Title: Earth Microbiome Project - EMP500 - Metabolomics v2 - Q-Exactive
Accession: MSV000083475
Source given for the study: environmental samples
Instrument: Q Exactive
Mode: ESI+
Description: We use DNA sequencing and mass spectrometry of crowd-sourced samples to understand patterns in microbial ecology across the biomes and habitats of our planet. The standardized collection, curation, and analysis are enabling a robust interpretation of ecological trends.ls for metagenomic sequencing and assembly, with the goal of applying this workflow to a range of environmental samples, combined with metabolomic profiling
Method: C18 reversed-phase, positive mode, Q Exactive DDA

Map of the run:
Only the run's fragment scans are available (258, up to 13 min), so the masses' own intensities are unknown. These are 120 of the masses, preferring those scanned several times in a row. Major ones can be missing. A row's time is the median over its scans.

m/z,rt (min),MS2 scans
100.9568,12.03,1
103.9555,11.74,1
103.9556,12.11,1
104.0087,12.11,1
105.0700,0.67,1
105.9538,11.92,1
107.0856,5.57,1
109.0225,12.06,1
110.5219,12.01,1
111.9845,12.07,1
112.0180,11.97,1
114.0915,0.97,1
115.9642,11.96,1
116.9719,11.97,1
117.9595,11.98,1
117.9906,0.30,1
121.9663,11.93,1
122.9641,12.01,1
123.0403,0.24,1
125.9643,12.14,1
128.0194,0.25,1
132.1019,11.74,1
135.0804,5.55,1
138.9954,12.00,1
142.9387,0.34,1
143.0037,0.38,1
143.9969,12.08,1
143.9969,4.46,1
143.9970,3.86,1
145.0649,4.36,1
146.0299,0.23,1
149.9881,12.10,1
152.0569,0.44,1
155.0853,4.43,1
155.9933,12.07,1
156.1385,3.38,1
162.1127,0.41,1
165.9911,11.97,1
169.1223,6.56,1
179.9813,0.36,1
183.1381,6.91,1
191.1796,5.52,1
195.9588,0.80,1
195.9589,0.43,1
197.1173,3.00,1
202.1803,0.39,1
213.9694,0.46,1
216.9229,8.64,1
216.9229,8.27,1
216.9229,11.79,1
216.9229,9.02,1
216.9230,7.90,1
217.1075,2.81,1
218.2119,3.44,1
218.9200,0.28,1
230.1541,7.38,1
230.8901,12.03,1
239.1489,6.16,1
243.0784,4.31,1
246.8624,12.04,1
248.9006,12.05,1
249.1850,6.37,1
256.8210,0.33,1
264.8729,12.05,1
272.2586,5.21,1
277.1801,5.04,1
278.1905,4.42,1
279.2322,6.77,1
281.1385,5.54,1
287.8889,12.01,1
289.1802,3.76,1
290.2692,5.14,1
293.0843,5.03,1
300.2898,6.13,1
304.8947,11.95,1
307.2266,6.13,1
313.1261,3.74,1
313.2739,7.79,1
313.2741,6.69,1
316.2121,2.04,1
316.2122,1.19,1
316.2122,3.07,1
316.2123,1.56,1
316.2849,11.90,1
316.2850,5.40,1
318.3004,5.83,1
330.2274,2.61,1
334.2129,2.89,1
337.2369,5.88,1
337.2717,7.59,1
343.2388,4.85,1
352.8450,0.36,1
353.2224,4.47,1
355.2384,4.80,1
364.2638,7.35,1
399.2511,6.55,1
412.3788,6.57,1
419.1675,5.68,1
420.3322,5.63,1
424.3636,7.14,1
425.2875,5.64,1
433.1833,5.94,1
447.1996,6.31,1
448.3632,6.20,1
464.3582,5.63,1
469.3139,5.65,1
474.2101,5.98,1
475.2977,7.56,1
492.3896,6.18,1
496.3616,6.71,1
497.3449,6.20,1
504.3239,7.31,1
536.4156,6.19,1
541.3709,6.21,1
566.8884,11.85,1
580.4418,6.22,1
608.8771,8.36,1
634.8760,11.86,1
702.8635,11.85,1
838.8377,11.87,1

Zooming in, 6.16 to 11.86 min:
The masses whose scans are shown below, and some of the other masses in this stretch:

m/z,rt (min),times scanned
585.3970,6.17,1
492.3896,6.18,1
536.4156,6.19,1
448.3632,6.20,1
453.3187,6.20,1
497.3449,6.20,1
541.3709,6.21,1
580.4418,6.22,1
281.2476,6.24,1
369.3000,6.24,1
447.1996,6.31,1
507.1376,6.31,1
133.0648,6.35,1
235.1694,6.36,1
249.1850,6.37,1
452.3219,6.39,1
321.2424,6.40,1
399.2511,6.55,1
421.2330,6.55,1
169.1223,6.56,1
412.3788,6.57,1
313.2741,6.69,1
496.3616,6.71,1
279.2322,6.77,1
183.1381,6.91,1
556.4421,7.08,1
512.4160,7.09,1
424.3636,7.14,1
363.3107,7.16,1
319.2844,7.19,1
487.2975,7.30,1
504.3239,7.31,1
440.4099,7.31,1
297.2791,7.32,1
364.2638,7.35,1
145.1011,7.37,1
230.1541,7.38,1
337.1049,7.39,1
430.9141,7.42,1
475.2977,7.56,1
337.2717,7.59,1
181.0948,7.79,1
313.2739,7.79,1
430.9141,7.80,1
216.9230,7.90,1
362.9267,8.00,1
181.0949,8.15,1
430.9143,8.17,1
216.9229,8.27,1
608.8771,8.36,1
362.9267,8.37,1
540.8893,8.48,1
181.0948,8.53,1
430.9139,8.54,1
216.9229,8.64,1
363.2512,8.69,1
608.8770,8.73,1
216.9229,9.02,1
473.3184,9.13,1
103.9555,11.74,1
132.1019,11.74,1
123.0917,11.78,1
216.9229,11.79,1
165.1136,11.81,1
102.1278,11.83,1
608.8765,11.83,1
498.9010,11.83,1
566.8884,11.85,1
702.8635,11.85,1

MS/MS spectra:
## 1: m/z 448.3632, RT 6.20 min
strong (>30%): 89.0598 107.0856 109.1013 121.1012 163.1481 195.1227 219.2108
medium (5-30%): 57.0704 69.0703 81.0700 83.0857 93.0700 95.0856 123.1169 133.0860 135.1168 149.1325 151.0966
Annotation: Ion C24H50NO6+, likely [M+NH4]+ of C24H46O6; structure open.
Peak assignments: 57.0704 C4H9+ | 69.0703 C5H9+ | 81.0700 C6H9+ | 83.0857 C6H11+ | 93.0700 C7H9+ | 95.0856 C7H11+ | 107.0856 C8H11+ | 109.1013 C8H13+ | 121.1012 C9H13+ | 123.1169 C9H15+ | 135.1168 C10H15+ | 149.1325 C11H17+ | 151.0966 C6H15O4+ | 163.1481 C12H19+ | 195.1227 C8H19O5+ | 219.2108 C16H27+

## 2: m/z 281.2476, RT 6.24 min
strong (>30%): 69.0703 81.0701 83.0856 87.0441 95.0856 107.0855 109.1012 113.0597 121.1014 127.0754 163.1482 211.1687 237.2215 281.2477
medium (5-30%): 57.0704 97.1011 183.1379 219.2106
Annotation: Composition C18H33O2+; not identified further.
Peak assignments: 57.0704 C4H9+ | 69.0703 C5H9+ | 81.0701 C6H9+ | 83.0856 C6H11+ loss of C12H22O2 | 87.0441 C4H7O2+ loss of C14H26 | 95.0856 C7H11+ loss of C11H22O2 | 97.1011 C7H13+ loss of C11H20O2 | 107.0855 C8H11+ loss of C10H22O2 | 109.1012 C8H13+ loss of C10H20O2 | 113.0597 C6H9O2+ loss of C12H24 | 121.1014 C9H13+ loss of C9H20O2 | 127.0754 C7H11O2+ loss of C11H22 | 163.1482 C12H19+ loss of C6H14O2 | 183.1379 C11H19O2+ loss of C7H14 | 211.1687 C13H23O2+ loss of C5H10 | 219.2106 C16H27+ loss of C2H6O2 | 237.2215 C16H29O+ loss of C2H4O | 281.2477 C18H33O2+ (precursor)

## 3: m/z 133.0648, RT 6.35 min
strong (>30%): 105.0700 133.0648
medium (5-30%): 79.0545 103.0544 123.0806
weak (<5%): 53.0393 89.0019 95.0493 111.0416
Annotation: Composition C9H9O+; not identified further. Likely class: Benzene and substituted derivatives.
Peak assignments: 79.0545 C6H7+ loss of C3H2O | 103.0544 C8H7+ loss of CH2O | 105.0700 C8H9+ loss of CO | 133.0648 C9H9O+ (precursor)

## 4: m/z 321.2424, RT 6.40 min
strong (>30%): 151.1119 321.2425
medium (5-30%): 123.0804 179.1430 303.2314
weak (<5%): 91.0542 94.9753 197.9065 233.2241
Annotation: Composition C20H33O3+; not identified further.
Peak assignments: 123.0804 C8H11O+ loss of C12H22O2 | 151.1119 C10H15O+ loss of C10H18O2 | 179.1430 C12H19O+ loss of C8H14O2 | 303.2314 C20H31O2+ loss of H2O | 321.2425 C20H33O3+ (precursor)

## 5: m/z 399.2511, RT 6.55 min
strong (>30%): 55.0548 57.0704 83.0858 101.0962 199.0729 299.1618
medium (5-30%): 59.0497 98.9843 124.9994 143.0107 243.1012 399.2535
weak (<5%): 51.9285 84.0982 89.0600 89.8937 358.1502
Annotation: [M+H]+ of C18H39O7P: Tri(butoxyethyl)phosphate, CCCCOCCOP(=O)(OCCOCCCC)OCCOCCCC.
Peak assignments: 55.0548 C4H7+ | 57.0704 C4H9+ | 59.0497 C3H7O+ | 83.0858 C6H11+ | 98.9843 H4O4P+ | 101.0962 C6H13O+ | 124.9994 C2H6O4P+ | 143.0107 C2H8O5P+ | 199.0729 C6H16O5P+ | 299.1618 C12H28O6P+ loss of C6H12O | 399.2535 C18H40O7P+ (precursor)
Ranked candidates for C18H39O7P [M+H]+: Tri(butoxyethyl)phosphate, CCCCOCCOP(=O)(OCCOCCCC)OCCOCCCC, p=97% | something else, p=3%

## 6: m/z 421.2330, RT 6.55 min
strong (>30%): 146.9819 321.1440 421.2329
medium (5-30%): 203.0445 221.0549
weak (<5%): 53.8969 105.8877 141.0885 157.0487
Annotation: Comes out with scan 5, and the two masses fit one molecule, C18H39O7P, as [M+H]+ there and [M+Na]+ here. That would make the ion C18H39NaO7P+.
Peak assignments: 141.0885 C6H14NaO2+ | 146.9819 C2H5NaO4P+ | 203.0445 C6H13NaO4P+ | 221.0549 C6H15NaO5P+ | 321.1440 C12H27NaO6P+ loss of C6H12O | 421.2329 C18H39NaO7P+ (precursor)
Ranked candidates for C18H39O7P [M+Na]+: Tri(butoxyethyl)phosphate, CCCCOCCOP(=O)(OCCOCCCC)OCCOCCCC, p=17% | something else, p=83%

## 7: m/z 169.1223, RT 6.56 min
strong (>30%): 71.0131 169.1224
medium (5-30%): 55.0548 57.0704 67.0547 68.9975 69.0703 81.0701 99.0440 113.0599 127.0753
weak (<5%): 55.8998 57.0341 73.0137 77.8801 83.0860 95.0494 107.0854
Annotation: Composition C10H17O2+; not identified further.
Peak assignments: 55.0548 C4H7+ loss of C6H10O2 | 57.0341 C3H5O+ loss of C7H12O | 57.0704 C4H9+ loss of C6H8O2 | 67.0547 C5H7+ loss of C5H10O2 | 68.9975 C3HO2+ loss of C7H16 | 69.0703 C5H9+ loss of C5H8O2 | 71.0131 C3H3O2+ loss of C7H14 | 81.0701 C6H9+ loss of C4H8O2 | 83.0860 C6H11+ loss of C4H6O2 | 95.0494 C6H7O+ loss of C4H10O | 99.0440 C5H7O2+ loss of C5H10 | 107.0854 C8H11+ loss of C2H6O2 | 113.0599 C6H9O2+ loss of C4H8 | 127.0753 C7H11O2+ loss of C3H6 | 169.1224 C10H17O2+ (precursor)

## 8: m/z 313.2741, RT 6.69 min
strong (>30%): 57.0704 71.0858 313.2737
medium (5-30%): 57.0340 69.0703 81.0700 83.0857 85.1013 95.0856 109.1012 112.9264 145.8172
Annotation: Composition C19H37O3+; not identified further. Likely class: Glycerolipids.
Peak assignments: 57.0340 C3H5O+ | 57.0704 C4H9+ | 69.0703 C5H9+ | 71.0858 C5H11+ | 81.0700 C6H9+ | 83.0857 C6H11+ | 85.1013 C6H13+ | 95.0856 C7H11+ | 109.1012 C8H13+ | 313.2737 C19H37O3+ (precursor)

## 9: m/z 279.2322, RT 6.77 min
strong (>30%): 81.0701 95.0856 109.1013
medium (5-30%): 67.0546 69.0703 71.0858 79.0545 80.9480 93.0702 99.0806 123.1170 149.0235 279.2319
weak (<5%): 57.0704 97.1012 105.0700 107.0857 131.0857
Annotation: Composition C18H31O2+; not identified further. Likely class: Fatty Acyls.
Peak assignments: 57.0704 C4H9+ | 67.0546 C5H7+ | 69.0703 C5H9+ | 71.0858 C5H11+ | 79.0545 C6H7+ | 81.0701 C6H9+ loss of C12H22O2 | 93.0702 C7H9+ loss of C11H22O2 | 95.0856 C7H11+ loss of C11H20O2 | 97.1012 C7H13+ loss of C11H18O2 | 99.0806 C6H11O+ loss of C12H20O | 105.0700 C8H9+ loss of C10H22O2 | 107.0857 C8H11+ loss of C10H20O2 | 109.1013 C8H13+ loss of C10H18O2 | 123.1170 C9H15+ loss of C9H16O2 | 131.0857 C10H11+ | 279.2319 C18H31O2+ (precursor)

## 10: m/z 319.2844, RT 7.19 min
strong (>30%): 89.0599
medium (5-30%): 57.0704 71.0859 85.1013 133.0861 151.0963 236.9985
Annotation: [M+H]+, C18H38O4, C(COCCCCCCCCCCCC)OCCOCCO, Triethylene Glycol Monododecyl Ether [level 2] Chain isomers are possible.
Peak assignments: 57.0704 C4H9+ | 71.0859 C5H11+ | 85.1013 C6H13+ | 151.0963 C6H15O4+ loss of C12H24

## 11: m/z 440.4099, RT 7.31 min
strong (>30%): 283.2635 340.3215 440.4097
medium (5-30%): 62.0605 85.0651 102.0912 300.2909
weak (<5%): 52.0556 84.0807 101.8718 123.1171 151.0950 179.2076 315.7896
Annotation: Ion C27H54NO3+, likely [M+H]+ of C27H53NO3; structure open. Likely class: Fatty Acyls.
Peak assignments: 62.0605 C2H8NO+ | 84.0807 C5H10N+ | 85.0651 C5H9O+ | 102.0912 C5H12NO+ | 123.1171 C9H15+ | 283.2635 C18H35O2+ loss of C9H19NO | 300.2909 C18H38NO2+ loss of C9H16O | 340.3215 C21H42NO2+ loss of C6H12O | 440.4097 C27H54NO3+ (precursor)
Ranked candidates for C27H53NO3 [M+H]+: CCCCCCCCCCCCCCCC(=O)OCCN1C(C)(C)CC(O)CC1(C)C (in silico), p=20% | something else, p=80%

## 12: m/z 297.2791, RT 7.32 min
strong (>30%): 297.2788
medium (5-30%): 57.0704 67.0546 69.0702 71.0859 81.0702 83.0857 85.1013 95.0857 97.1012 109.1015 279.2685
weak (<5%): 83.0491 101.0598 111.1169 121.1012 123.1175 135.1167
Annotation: Composition C19H37O2+; not identified further.
Peak assignments: 57.0704 C4H9+ | 67.0546 C5H7+ | 69.0702 C5H9+ | 71.0859 C5H11+ | 81.0702 C6H9+ | 83.0491 C5H7O+ | 83.0857 C6H11+ | 85.1013 C6H13+ | 95.0857 C7H11+ | 97.1012 C7H13+ | 101.0598 C5H9O2+ loss of C14H28 | 109.1015 C8H13+ loss of C11H24O2 | 111.1169 C8H15+ loss of C11H22O2 | 121.1012 C9H13+ | 123.1175 C9H15+ loss of C10H22O2 | 135.1167 C10H15+ | 279.2685 C19H35O+ loss of H2O | 297.2788 C19H37O2+ (precursor)

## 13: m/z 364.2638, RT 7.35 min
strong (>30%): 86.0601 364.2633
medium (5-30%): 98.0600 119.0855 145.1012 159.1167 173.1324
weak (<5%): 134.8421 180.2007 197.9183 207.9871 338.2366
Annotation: Composition C25H34NO+; not identified further.
Peak assignments: 86.0601 C4H8NO+ | 98.0600 C5H8NO+ | 119.0855 C9H11+ | 145.1012 C11H13+ | 159.1167 C12H15+ | 173.1324 C13H17+ loss of C12H17NO | 364.2633 C25H34NO+ (precursor)

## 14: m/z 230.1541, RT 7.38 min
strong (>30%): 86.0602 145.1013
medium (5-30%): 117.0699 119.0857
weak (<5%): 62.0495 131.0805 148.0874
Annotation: Composition C15H20NO+; not identified further.
Peak assignments: 86.0602 C4H8NO+ loss of C11H12 | 117.0699 C9H9+ loss of C6H11NO | 119.0857 C9H11+ loss of C6H9NO | 145.1013 C11H13+ loss of C4H7NO

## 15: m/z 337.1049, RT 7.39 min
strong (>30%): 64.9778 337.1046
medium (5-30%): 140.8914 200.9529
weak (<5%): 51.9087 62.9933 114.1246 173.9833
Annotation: Best ion formula, uncertain: C18H18NaO5+. A better scan would help confirm this.

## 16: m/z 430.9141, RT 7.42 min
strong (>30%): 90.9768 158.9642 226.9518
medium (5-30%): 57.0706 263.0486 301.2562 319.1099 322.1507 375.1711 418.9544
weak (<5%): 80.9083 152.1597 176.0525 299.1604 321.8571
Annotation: Likely salt cluster ion.

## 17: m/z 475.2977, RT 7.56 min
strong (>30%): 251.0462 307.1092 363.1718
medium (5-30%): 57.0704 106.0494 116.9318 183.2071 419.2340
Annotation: Tentatively bis(2,4-ditert-butylphenyl) hydrogen phosphate, CC(C)(C)c1ccc(OP(=O)(O)Oc2ccc(C(C)(C)C)cc2C(C)(C)C)c(C(C)(C)C)c1 (C28H43O4P, [M+H]+). Likely class: Organic phosphoric acids and derivatives.
Peak assignments: 57.0704 C4H9+ | 251.0462 C12H12O4P+ | 307.1092 C16H20O4P+ loss of C12H24 | 363.1718 C20H28O4P+ loss of C8H16 | 419.2340 C24H36O4P+ loss of C4H8
Ranked candidates for C28H43O4P [M+H]+: bis(2,4-ditert-butylphenyl) hydrogen phosphate, CC(C)(C)c1ccc(OP(=O)(O)Oc2ccc(C(C)(C)C)cc2C(C)(C)C)c(C(C)(C)C)c1, p=59% | something else, p=41%

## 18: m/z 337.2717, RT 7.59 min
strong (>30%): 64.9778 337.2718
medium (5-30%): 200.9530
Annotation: Best ion formula, uncertain: C19H38NaO3+. This ion alone may not settle the call.

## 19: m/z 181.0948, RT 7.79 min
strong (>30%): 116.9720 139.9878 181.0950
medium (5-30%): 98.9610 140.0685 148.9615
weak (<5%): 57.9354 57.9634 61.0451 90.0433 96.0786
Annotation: Best ion formula, uncertain: C7H14N2NaO2+. Much of the strong signal is not assigned to this ion.

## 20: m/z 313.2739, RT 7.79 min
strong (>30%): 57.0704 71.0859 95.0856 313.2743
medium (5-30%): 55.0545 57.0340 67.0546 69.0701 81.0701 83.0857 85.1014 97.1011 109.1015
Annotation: Composition C19H37O3+; not identified further. Likely class: Glycerolipids.
Peak assignments: 55.0545 C4H7+ | 57.0340 C3H5O+ | 57.0704 C4H9+ | 67.0546 C5H7+ | 69.0701 C5H9+ | 71.0859 C5H11+ | 81.0701 C6H9+ | 83.0857 C6H11+ | 85.1014 C6H13+ | 95.0856 C7H11+ | 97.1011 C7H13+ | 109.1015 C8H13+ | 313.2743 C19H37O3+ (precursor)

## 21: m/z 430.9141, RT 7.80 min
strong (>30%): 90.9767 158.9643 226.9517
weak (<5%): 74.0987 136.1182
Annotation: Likely salt cluster ion.

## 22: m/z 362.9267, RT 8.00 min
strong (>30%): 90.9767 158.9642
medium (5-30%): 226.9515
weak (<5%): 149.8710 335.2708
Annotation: Likely salt cluster ion.

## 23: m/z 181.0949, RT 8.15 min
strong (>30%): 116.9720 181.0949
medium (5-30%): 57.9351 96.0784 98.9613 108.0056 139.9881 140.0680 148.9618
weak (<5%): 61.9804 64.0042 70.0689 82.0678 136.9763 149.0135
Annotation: Best ion formula, uncertain: C7H14N2NaO2+. Much of the strong signal is not assigned to this ion.

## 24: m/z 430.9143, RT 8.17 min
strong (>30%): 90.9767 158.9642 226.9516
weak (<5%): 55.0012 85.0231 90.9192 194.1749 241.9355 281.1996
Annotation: Likely salt cluster ion.

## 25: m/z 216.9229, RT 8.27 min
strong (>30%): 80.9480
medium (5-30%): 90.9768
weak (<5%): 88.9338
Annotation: Probably not a sample metabolite as such: salt cluster ion, C2O2ClF3Na3+. A better scan would help confirm this.

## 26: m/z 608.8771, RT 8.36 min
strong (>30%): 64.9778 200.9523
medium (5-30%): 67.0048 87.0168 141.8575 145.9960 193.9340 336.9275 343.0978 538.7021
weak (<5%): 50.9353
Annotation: Likely inorganic or metal-containing ion.

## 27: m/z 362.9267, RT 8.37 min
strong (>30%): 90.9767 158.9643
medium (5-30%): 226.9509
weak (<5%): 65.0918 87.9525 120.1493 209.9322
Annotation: Likely salt cluster ion.

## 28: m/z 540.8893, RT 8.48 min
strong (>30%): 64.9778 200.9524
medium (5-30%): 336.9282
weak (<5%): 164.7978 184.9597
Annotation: Likely inorganic or metal-containing ion.

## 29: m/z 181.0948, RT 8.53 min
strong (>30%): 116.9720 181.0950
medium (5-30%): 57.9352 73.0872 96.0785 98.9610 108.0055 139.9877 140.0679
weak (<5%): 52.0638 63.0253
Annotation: Best ion formula, uncertain: C7H14N2NaO2+.

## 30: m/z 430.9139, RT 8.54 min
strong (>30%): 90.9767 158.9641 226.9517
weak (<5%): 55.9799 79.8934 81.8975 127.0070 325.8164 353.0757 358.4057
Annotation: Likely salt cluster ion.

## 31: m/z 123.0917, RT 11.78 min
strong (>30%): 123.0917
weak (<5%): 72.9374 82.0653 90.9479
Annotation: Composition C7H11N2+; not identified further.
Peak assignments: 82.0653 C5H8N+ loss of C2H3N | 123.0917 C7H11N2+ (precursor)

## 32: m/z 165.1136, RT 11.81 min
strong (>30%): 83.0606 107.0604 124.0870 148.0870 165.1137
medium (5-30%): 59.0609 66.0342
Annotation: Composition C8H13N4+; not identified further.
Peak assignments: 59.0609 C2H7N2+ loss of C6H6N2 | 66.0342 C4H4N+ loss of C4H9N3 | 83.0606 C4H7N2+ loss of C4H6N2 | 107.0604 C6H7N2+ loss of C2H6N2 | 124.0870 C6H10N3+ loss of C2H3N | 148.0870 C8H10N3+ loss of NH3 | 165.1137 C8H13N4+ (precursor)

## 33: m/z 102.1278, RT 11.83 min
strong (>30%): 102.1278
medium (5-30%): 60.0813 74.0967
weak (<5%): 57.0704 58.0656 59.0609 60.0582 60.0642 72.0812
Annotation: Composition C6H16N+; not identified further. Likely class: Organonitrogen compounds.
Peak assignments: 57.0704 C4H9+ loss of C2H7N | 58.0656 C3H8N+ loss of C3H8 | 60.0813 C3H10N+ loss of C3H6 | 72.0812 C4H10N+ loss of C2H6 | 74.0967 C4H12N+ loss of C2H4 | 102.1278 C6H16N+ (precursor)

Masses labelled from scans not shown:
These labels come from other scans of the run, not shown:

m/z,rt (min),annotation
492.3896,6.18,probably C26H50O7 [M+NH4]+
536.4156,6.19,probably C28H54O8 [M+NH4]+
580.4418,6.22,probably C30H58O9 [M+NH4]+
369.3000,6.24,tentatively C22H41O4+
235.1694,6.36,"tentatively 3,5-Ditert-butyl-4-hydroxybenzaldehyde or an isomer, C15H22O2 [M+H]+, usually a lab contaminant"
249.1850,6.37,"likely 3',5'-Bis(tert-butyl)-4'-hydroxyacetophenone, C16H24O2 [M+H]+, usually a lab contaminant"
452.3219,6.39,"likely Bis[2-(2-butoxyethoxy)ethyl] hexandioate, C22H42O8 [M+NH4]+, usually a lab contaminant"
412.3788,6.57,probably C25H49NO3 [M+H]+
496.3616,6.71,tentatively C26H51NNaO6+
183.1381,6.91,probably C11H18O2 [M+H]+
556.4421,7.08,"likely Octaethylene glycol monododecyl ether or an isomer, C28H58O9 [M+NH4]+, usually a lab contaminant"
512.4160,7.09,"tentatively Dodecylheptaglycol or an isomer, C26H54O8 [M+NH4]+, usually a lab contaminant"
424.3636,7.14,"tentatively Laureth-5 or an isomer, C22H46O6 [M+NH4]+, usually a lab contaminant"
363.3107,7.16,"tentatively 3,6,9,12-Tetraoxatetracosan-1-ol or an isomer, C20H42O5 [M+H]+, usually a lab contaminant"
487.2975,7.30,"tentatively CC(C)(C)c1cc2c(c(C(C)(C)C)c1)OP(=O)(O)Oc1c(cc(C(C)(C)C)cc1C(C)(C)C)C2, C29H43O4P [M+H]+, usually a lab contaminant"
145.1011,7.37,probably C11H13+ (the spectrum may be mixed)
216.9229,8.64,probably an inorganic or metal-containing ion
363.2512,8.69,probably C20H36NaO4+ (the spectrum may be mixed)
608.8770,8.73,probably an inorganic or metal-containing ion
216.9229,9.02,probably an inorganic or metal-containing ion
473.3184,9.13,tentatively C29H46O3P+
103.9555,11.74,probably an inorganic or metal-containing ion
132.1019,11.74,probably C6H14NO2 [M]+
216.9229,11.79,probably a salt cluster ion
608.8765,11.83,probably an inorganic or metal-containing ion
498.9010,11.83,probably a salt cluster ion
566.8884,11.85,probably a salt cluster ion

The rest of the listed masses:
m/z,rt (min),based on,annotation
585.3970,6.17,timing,probably [M+Na]+ of the molecule that gives 580.4418 (C30H58O9)
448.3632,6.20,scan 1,probably C24H46O6 [M+NH4]+
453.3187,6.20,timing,probably [M+Na]+ of the molecule that gives 448.3632 (C24H46O6)
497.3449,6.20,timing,probably [M+Na]+ of the molecule that gives 492.3896 (C26H50O7)
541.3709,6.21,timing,probably [M+Na]+ of the molecule that gives 536.4156 (C28H54O8)
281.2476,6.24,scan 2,C18H33O2+
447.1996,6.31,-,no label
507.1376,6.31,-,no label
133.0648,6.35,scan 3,C9H9O+
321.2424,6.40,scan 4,C20H33O3+
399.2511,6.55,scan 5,"Tri(butoxyethyl)phosphate, C18H39O7P [M+H]+, usually a lab contaminant"
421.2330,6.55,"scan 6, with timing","probably [M+Na]+ of the molecule that gives 399.2511 (Tri(butoxyethyl)phosphate), usually a lab contaminant"
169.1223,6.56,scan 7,C10H17O2+
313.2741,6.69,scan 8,C19H37O3+
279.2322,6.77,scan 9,C18H31O2+
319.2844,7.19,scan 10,"putatively Triethylene Glycol Monododecyl Ether or an isomer, C18H38O4 [M+H]+, usually a lab contaminant"
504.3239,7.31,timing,"probably [M+NH4]+ of the molecule that gives 487.2975 (C29H43O4P), usually a lab contaminant"
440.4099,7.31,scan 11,probably C27H53NO3 [M+H]+
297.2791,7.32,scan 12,C19H37O2+
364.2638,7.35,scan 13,C25H34NO+
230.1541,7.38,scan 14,C15H20NO+
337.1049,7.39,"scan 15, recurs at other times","tentatively C18H18NaO5+ (perhaps background, or a peak's tail)"
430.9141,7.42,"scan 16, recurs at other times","probably a salt cluster ion (perhaps background, or a peak's tail)"
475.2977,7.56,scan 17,"tentatively bis(2,4-ditert-butylphenyl) hydrogen phosphate, C28H43O4P [M+H]+, usually a lab contaminant"
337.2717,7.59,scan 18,tentatively C19H38NaO3+
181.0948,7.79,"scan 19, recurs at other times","tentatively C7H14N2NaO2+ (the spectrum may be mixed) (perhaps background, or a peak's tail)"
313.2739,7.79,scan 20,C19H37O3+
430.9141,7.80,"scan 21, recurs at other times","probably a salt cluster ion (perhaps background, or a peak's tail)"
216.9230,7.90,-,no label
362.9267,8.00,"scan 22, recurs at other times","probably a salt cluster ion (perhaps background, or a peak's tail)"
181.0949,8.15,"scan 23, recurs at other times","tentatively C7H14N2NaO2+ (the spectrum may be mixed) (perhaps background, or a peak's tail)"
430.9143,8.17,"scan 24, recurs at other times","probably a salt cluster ion (perhaps background, or a peak's tail)"
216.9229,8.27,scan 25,probably a salt cluster ion
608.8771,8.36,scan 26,probably an inorganic or metal-containing ion
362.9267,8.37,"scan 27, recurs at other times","probably a salt cluster ion (perhaps background, or a peak's tail)"
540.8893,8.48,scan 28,probably an inorganic or metal-containing ion
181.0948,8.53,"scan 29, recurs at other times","tentatively C7H14N2NaO2+ (perhaps background, or a peak's tail)"
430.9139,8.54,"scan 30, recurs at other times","probably a salt cluster ion (perhaps background, or a peak's tail)"
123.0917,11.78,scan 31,C7H11N2+
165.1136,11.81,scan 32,C8H13N4+
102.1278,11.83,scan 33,C6H16N+
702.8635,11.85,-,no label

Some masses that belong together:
- At 6.18 min, 2 masses probably come from one molecule, C26H50O7: 492.3896 [M+NH4]+ and 497.3449 [M+Na]+.
- At 6.19 min, 2 masses probably come from one molecule, C28H54O8: 536.4156 [M+NH4]+ and 541.3709 [M+Na]+.
- At 6.20 min, 2 masses probably come from one molecule, C24H46O6: 448.3632 [M+NH4]+ and 453.3187 [M+Na]+.
- At 6.22 min, 2 masses probably come from one molecule, C30H58O9: 580.4418 [M+NH4]+ and 585.3970 [M+Na]+.
- At 6.55 min, 2 masses probably come from one molecule, Tri(butoxyethyl)phosphate (C18H39O7P), usually a lab contaminant: 399.2511 [M+H]+ and 421.2330 [M+Na]+.
- At 7.30 min, 2 masses probably come from one molecule, tentatively CC(C)(C)c1cc2c(c(C(C)(C)C)c1)OP(=O)(O)Oc1c(cc(C(C)(C)C)cc1C(C)(C)C)C2 (C29H43O4P), usually a lab contaminant: 487.2975 [M+H]+ and 504.3239 [M+NH4]+.